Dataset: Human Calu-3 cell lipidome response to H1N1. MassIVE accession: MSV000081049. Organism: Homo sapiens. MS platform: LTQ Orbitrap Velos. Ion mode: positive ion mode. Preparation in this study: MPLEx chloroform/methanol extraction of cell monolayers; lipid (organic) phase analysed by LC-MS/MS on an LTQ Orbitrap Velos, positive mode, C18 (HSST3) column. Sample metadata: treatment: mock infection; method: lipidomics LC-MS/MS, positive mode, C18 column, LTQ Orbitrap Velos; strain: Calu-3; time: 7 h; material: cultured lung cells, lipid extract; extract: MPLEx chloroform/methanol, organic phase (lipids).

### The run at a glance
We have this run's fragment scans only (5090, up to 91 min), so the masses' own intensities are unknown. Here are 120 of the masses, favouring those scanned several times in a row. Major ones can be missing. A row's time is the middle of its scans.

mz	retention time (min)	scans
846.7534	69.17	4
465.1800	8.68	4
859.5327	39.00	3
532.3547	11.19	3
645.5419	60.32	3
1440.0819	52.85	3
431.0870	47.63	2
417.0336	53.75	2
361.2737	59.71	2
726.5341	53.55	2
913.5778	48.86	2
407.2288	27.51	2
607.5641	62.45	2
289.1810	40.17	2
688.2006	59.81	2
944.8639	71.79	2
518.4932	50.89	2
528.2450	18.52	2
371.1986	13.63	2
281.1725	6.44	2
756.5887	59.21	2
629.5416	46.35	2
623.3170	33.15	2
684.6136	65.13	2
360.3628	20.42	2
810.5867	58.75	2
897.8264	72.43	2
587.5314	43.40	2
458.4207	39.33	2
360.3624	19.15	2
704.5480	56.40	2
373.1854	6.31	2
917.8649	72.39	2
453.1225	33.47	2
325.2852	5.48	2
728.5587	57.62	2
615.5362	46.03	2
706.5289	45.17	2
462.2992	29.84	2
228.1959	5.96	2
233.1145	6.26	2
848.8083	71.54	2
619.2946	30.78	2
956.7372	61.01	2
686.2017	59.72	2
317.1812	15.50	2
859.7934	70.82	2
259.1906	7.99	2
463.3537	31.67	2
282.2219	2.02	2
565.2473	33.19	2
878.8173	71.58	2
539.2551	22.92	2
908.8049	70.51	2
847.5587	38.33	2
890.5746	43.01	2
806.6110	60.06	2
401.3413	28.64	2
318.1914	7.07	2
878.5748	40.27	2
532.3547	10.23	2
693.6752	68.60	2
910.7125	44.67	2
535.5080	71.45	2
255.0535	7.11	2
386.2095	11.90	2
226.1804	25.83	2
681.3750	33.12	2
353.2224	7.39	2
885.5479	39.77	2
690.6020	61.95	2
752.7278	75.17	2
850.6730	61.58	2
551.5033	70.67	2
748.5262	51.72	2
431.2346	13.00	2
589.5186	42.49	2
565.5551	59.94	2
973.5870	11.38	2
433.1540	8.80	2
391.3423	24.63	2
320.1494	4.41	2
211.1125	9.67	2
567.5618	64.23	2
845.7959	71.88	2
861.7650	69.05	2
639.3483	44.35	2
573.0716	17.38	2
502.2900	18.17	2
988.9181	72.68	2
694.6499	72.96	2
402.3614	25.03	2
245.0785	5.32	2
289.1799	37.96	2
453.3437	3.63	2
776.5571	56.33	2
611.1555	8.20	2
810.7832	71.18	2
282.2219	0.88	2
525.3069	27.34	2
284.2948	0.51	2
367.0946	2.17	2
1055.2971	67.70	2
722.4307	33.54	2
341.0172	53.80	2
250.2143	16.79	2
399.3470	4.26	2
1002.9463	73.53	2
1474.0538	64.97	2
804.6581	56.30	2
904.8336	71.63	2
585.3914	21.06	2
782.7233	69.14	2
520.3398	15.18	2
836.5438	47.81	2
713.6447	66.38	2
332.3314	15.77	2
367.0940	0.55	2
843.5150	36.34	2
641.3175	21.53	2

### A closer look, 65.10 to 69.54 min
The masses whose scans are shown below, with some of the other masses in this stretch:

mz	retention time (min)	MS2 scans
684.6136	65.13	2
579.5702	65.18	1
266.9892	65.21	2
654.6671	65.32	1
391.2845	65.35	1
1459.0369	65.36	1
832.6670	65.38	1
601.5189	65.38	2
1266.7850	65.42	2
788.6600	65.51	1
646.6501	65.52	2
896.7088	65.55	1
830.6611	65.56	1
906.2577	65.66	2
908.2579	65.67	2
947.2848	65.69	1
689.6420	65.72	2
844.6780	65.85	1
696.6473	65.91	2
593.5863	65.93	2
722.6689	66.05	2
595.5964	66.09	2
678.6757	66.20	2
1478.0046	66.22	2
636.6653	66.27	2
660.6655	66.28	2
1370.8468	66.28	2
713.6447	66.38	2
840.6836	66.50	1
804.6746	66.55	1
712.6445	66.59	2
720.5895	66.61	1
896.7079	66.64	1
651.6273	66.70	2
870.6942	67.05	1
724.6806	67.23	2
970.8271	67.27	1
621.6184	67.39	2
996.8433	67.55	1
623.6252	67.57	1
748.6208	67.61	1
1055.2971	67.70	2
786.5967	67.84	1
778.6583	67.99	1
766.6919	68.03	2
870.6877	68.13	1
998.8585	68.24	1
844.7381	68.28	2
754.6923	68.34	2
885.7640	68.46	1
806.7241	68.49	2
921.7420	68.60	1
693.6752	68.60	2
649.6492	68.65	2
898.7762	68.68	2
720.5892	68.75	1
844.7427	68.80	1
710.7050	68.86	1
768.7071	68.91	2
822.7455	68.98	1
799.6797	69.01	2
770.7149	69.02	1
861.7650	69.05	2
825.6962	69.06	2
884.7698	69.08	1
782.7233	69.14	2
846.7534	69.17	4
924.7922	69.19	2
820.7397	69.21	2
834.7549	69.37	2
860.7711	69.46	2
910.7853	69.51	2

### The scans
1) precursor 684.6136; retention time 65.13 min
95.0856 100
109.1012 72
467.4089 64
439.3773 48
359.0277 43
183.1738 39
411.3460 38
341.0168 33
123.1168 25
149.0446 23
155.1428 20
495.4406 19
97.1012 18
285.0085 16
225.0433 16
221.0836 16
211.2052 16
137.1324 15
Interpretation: [M+NH4]+ of TG 38:0, C41H78O6 (rule-based lipid annotation).
Annotated peaks: 95.0856 C7H11+ | 97.1012 C7H13+ | 109.1012 C8H13+ | 123.1168 C9H15+ | 137.1324 C10H17+ | 149.0446 C5H9O5+ | 155.1428 C10H19O+ | 183.1738 C12H23O+ | 211.2052 C14H27O+ | 411.3460 C25H47O4+ | 439.3773 C27H51O4+ | 467.4089 C29H55O4+ | 495.4406 C31H59O4+

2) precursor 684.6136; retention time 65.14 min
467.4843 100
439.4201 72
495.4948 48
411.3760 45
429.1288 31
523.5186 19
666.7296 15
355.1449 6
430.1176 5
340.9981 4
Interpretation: Composition C41H82NO6+; not identified further. This scan alone may not settle the call.

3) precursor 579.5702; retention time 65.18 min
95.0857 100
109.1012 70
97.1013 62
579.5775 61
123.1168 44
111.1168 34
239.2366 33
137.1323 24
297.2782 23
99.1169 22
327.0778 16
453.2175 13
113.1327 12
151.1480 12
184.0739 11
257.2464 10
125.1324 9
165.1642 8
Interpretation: Formula candidates: C38H75O3+, score 0.79. Top candidate: [M+H]+ of C38H74O3. Assuming C38H75O3+: assigned product ions: 297.2782 C19H37O2+, 257.2464 C16H33O2+, 239.2366 C16H31O+, 165.1642 C12H21+, 151.1480 C11H19+, 137.1323 C10H17+, 125.1324 C9H17+, 123.1168 C9H15+, 113.1327 C8H17+, 111.1168 C8H15+, 109.1012 C8H13+, 99.1169 C7H15+, 97.1013 C7H13+, 95.0857 C7H11+.

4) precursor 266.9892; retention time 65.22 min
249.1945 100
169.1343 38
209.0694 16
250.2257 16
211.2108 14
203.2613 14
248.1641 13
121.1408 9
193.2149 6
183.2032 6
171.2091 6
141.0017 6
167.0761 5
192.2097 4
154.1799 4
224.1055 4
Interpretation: Likely inorganic or metal-containing ion. This scan alone may not settle the call.

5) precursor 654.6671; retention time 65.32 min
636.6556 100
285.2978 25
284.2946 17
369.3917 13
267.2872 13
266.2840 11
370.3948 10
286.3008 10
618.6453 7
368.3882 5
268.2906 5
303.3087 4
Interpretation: Composition C42H86NO3+; not identified further. What was isolated is the M+2 isotope of that ion.

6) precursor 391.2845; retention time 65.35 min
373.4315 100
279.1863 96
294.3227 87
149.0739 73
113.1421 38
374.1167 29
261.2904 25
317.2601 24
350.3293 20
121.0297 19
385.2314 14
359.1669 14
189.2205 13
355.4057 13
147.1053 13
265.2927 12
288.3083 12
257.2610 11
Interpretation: Best ion formula, uncertain: C24H39O4+. This scan alone may not settle the call. Much of the strong signal is not assigned to this ion.

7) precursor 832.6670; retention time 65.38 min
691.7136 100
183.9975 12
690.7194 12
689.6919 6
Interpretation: Best ion formula, uncertain: C47H93NO8P+. What was isolated is the M+2 isotope of that ion.

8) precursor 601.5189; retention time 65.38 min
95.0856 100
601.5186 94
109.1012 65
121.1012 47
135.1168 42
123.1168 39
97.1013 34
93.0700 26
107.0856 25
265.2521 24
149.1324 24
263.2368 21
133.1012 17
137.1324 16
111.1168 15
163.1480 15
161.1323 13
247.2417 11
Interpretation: Ion C39H69O4+, likely [M+H-H2O]+ of C39H70O5; structure open.
Annotated peaks: 93.0700 C7H9+ | 95.0856 C7H11+ | 97.1013 C7H13+ | 107.0856 C8H11+ | 109.1012 C8H13+ | 111.1168 C8H15+ | 121.1012 C9H13+ | 123.1168 C9H15+ | 133.1012 C10H13+ | 135.1168 C10H15+ | 137.1324 C10H17+ | 149.1324 C11H17+ | 161.1323 C12H17+ | 163.1480 C12H19+ | 247.2417 C18H31+ | 263.2368 C18H31O+ | 265.2521 C18H33O+ | 601.5186 C39H69O4+ precursor

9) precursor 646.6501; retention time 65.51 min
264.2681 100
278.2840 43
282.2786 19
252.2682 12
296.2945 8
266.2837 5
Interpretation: Lipid: Cer 43:1;O2 (C43H85NO3, [M+H-H2O]+).
Annotated peaks: 252.2682 C17H34N+ | 264.2681 C18H34N+ | 266.2837 C18H36N+ | 278.2840 C19H36N+ | 282.2786 C18H36NO+ | 296.2945 C19H38NO+

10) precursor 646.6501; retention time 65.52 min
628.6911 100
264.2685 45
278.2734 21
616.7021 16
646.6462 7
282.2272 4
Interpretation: ceramide; Cer 18:1;O2/25:0; C43H85NO3; [M+H-H2O]+.
Annotated peaks: 264.2685 C18H34N+ | 646.6462 C43H84NO2+ precursor

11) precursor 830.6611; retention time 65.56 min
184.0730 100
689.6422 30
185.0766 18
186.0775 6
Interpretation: Composition C47H93NO8P+; not identified further. Likely class: Glycerophospholipids.
Annotated peaks: 184.0730 C5H15NO4P+ | 689.6422 C45H85O4+

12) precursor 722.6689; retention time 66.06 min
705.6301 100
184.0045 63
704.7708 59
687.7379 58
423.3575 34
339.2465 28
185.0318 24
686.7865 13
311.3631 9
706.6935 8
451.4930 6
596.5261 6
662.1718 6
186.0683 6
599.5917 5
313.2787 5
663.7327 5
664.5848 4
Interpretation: Composition C45H88NO5+; not identified further. This scan alone may not settle the call.

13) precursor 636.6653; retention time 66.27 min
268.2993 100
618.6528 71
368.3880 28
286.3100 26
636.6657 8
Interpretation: Ion C42H86NO2+, likely [M+H]+ of C42H85NO2; structure open.
Chance of each structure for C42H85NO2 [M+H]+: N-[(2S,3R)-3-hydroxyoctadecan-2-yl]tetracosanamide, CCCCCCCCCCCCCCCCCCCCCCCC(=O)NC(C)C(O)CCCCCCCCCCCCCCC 52% | N-(1-hydroxyoctadecan-2-yl)tetracosanamide, CCCCCCCCCCCCCCCCCCCCCCCC(=O)NC(CO)CCCCCCCCCCCCCCCC 5% | not listed 43%
Annotated peaks: 268.2993 C18H38N+ | 286.3100 C18H40NO+ | 368.3880 C24H50NO+ | 618.6528 C42H84NO+ (loss of H2O) | 636.6657 C42H86NO2+ precursor

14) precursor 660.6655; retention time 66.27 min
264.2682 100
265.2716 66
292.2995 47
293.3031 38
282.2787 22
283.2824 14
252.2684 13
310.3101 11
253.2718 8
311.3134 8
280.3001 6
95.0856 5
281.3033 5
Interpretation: Lipid: Cer 44:1;O2 (C44H87NO3, [M+H-H2O]+). Only the total of carbons and double bonds is known.
Annotated peaks: 95.0856 C7H11+ | 252.2684 C17H34N+ | 264.2682 C18H34N+ | 280.3001 C19H38N+ | 282.2787 C18H36NO+ | 292.2995 C20H38N+ | 310.3101 C20H40NO+

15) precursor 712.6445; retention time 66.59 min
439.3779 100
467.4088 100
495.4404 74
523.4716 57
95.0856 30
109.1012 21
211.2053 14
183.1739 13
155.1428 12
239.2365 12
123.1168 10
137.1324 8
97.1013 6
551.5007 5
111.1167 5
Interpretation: Lipid: TG 40:0 (C43H82O6, [M+NH4]+).
Annotated peaks: 95.0856 C7H11+ | 97.1013 C7H13+ | 109.1012 C8H13+ | 111.1167 C8H15+ | 123.1168 C9H15+ | 137.1324 C10H17+ | 155.1428 C10H19O+ | 183.1739 C12H23O+ | 211.2053 C14H27O+ | 239.2365 C16H31O+ | 439.3779 C27H51O4+ | 467.4088 C29H55O4+ | 495.4404 C31H59O4+ | 523.4716 C33H63O4+ | 551.5007 C35H67O4+

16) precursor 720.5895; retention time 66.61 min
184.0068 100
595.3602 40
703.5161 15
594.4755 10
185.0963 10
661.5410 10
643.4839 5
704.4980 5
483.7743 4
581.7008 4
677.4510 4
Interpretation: Best ion formula, uncertain: C40H83NO7P+. This scan alone may not settle the call.

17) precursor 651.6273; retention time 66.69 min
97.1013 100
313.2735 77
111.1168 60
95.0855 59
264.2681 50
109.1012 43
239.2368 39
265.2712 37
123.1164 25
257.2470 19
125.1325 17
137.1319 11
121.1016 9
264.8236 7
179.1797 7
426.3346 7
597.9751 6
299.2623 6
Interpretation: Composition C42H83O4+; not identified further. Likely class: Glycerolipids.
Annotated peaks: 95.0855 C7H11+ | 97.1013 C7H13+ | 109.1012 C8H13+ | 111.1168 C8H15+ | 121.1016 C9H13+ | 123.1164 C9H15+ | 125.1325 C9H17+ | 137.1319 C10H17+ | 179.1797 C13H23+ | 239.2368 C16H31O+ | 257.2470 C16H33O2+ | 313.2735 C19H37O3+

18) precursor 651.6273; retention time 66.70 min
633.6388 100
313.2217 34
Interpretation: Composition C42H83O4+; not identified further. This scan alone may not settle the call. Much of the strong signal is not assigned to this ion.

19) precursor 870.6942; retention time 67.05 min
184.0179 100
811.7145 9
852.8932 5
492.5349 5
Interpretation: Best ion formula, uncertain: C50H97NO8P+. This scan alone may not settle the call. Much of the strong signal is not assigned to this ion.

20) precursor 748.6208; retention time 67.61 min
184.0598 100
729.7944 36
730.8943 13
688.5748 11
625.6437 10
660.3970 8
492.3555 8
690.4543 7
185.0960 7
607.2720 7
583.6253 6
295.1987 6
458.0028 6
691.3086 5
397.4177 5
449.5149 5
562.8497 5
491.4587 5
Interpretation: Best ion formula, uncertain: C42H87NO7P+.
Annotated peaks: 184.0598 C8H10NO4+ | 185.0960 C13H13O+ | 491.4587 C29H64O3P+

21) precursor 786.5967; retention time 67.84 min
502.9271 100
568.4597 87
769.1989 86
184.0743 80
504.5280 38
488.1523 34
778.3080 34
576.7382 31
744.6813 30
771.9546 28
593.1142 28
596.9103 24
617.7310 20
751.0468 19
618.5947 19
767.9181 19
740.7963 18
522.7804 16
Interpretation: Lipid: PC 36:2 (C44H84NO8P, [M+H]+).
Annotated peaks: 618.5947 C37H81NO3P+

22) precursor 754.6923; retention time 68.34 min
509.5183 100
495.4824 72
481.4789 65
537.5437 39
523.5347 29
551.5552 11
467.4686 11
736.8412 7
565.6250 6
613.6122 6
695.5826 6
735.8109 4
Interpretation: Best ion formula, uncertain: C46H92NO6+.

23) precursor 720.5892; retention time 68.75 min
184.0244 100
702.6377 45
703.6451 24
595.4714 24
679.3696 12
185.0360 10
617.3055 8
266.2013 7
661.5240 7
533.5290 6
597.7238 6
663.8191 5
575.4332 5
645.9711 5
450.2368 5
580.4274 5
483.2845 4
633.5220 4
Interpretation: Best ion formula, uncertain: C40H83NO7P+.

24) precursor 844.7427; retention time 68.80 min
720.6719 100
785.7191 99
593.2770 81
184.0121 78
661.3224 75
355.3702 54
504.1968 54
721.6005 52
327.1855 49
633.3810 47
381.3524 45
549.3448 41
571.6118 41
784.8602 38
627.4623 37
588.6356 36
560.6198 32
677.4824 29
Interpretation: Best ion formula, uncertain: C53H98NO6+. This scan alone may not settle the call.

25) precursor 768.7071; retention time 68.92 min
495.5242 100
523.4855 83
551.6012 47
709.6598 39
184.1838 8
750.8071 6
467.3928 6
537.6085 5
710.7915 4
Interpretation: Composition C47H94NO6+; not identified further.

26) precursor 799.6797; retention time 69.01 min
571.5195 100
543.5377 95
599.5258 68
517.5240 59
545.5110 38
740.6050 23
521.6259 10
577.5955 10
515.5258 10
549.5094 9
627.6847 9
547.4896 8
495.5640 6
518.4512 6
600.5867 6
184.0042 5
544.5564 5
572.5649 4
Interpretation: Best ion formula, uncertain: C49H92NaO6+. This scan alone may not settle the call.

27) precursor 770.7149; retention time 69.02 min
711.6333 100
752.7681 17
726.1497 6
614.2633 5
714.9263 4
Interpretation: Best ion formula, uncertain: C47H94NO6+. What was isolated is the M+2 isotope of that ion.

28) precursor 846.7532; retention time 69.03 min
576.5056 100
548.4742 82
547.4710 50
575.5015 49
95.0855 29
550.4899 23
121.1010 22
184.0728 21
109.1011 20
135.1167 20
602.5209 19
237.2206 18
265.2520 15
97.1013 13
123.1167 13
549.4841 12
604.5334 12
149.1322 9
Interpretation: Lipid: TG 50:3 (C53H96O6, [M+NH4]+).
Annotated peaks: 95.0855 C7H11+ | 97.1013 C7H13+ | 109.1011 C8H13+ | 121.1010 C9H13+ | 123.1167 C9H15+ | 135.1167 C10H15+ | 149.1322 C11H17+ | 237.2206 C16H29O+ | 265.2520 C18H33O+ | 547.4710 C35H63O4+ | 575.5015 C37H67O4+

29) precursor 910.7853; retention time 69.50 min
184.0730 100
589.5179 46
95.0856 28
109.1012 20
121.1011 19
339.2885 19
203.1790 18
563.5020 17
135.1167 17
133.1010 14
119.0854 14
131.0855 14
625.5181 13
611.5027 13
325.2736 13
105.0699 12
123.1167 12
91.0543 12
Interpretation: triacylglycerol; TG 55:6; C58H100O6; [M+NH4]+. Sum composition; the individual chains are not resolved.
Annotated peaks: 91.0543 C7H7+ | 95.0856 C7H11+ | 105.0699 C8H9+ | 109.1012 C8H13+ | 119.0854 C9H11+ | 121.1011 C9H13+ | 123.1167 C9H15+ | 131.0855 C10H11+ | 133.1010 C10H13+ | 135.1167 C10H15+ | 203.1790 C15H23+ | 325.2736 C20H37O3+ | 339.2885 C21H39O3+ | 563.5020 C36H67O4+ | 589.5179 C38H69O4+ | 611.5027 C40H67O4+ | 625.5181 C41H69O4+

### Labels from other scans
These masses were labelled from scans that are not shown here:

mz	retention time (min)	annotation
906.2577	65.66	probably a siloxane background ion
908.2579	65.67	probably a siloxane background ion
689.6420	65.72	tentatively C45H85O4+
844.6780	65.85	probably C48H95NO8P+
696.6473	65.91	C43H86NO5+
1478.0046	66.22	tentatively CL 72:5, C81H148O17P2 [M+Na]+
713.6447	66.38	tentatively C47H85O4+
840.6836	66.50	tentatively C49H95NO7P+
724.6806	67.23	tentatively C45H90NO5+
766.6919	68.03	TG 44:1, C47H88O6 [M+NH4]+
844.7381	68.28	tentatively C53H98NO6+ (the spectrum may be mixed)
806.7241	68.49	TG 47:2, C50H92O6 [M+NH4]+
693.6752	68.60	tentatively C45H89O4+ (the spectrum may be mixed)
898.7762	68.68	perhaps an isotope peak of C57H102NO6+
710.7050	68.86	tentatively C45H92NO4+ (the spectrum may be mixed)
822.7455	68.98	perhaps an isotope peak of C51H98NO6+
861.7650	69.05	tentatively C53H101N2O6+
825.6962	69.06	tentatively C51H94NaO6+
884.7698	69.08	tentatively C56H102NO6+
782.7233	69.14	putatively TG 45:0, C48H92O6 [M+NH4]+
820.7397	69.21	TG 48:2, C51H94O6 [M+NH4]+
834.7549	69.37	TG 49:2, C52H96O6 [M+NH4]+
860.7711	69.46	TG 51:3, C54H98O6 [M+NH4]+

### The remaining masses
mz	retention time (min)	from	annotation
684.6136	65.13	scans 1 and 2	TG 38:0, C41H78O6 [M+NH4]+
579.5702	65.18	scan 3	unknown
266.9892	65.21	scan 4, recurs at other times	probably an inorganic or metal-containing ion (perhaps background, or a peak's tail)
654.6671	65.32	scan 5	perhaps an isotope peak of C42H86NO3+
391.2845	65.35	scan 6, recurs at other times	tentatively C24H39O4+ (the spectrum may be mixed) (perhaps background, or a peak's tail)
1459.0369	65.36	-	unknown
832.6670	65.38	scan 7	perhaps an isotope peak of C47H93NO8P+
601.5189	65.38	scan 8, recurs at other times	probably C39H70O5 [M+H-H2O]+ (perhaps background, or a peak's tail)
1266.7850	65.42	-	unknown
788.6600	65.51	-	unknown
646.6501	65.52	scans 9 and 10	Cer 43:1;O2, C43H85NO3 [M+H-H2O]+
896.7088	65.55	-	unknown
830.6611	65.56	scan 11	C47H93NO8P+
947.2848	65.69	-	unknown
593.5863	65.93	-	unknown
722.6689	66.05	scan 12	probably C45H88NO5+
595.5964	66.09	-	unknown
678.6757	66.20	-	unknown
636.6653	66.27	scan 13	probably C42H85NO2 [M+H]+
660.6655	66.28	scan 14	Cer 44:1;O2, C44H87NO3 [M+H-H2O]+
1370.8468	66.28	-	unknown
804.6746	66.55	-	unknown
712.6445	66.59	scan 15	TG 40:0, C43H82O6 [M+NH4]+
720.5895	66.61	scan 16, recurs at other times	tentatively C40H83NO7P+ (perhaps background, or a peak's tail)
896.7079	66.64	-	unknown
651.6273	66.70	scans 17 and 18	C42H83O4+
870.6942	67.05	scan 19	tentatively C50H97NO8P+ (the spectrum may be mixed)
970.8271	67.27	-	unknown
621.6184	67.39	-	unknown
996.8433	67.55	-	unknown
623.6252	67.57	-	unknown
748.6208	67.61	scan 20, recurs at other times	tentatively C42H87NO7P+ (perhaps background, or a peak's tail)
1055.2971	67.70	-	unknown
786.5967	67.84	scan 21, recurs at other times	PC 36:2, C44H84NO8P [M+H]+ (perhaps background, or a peak's tail)
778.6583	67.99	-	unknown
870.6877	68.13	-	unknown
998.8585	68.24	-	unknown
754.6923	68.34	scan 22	tentatively C46H92NO6+
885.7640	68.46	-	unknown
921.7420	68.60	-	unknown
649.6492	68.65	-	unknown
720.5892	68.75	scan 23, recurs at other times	tentatively C40H83NO7P+ (perhaps background, or a peak's tail)
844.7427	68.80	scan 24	tentatively C53H98NO6+
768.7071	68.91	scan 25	probably C47H94NO6+
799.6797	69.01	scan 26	tentatively C49H92NaO6+
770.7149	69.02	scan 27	perhaps an isotope peak of C47H94NO6+
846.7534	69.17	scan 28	TG 50:3, C53H96O6 [M+NH4]+
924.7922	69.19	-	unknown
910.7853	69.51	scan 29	TG 55:6, C58H100O6 [M+NH4]+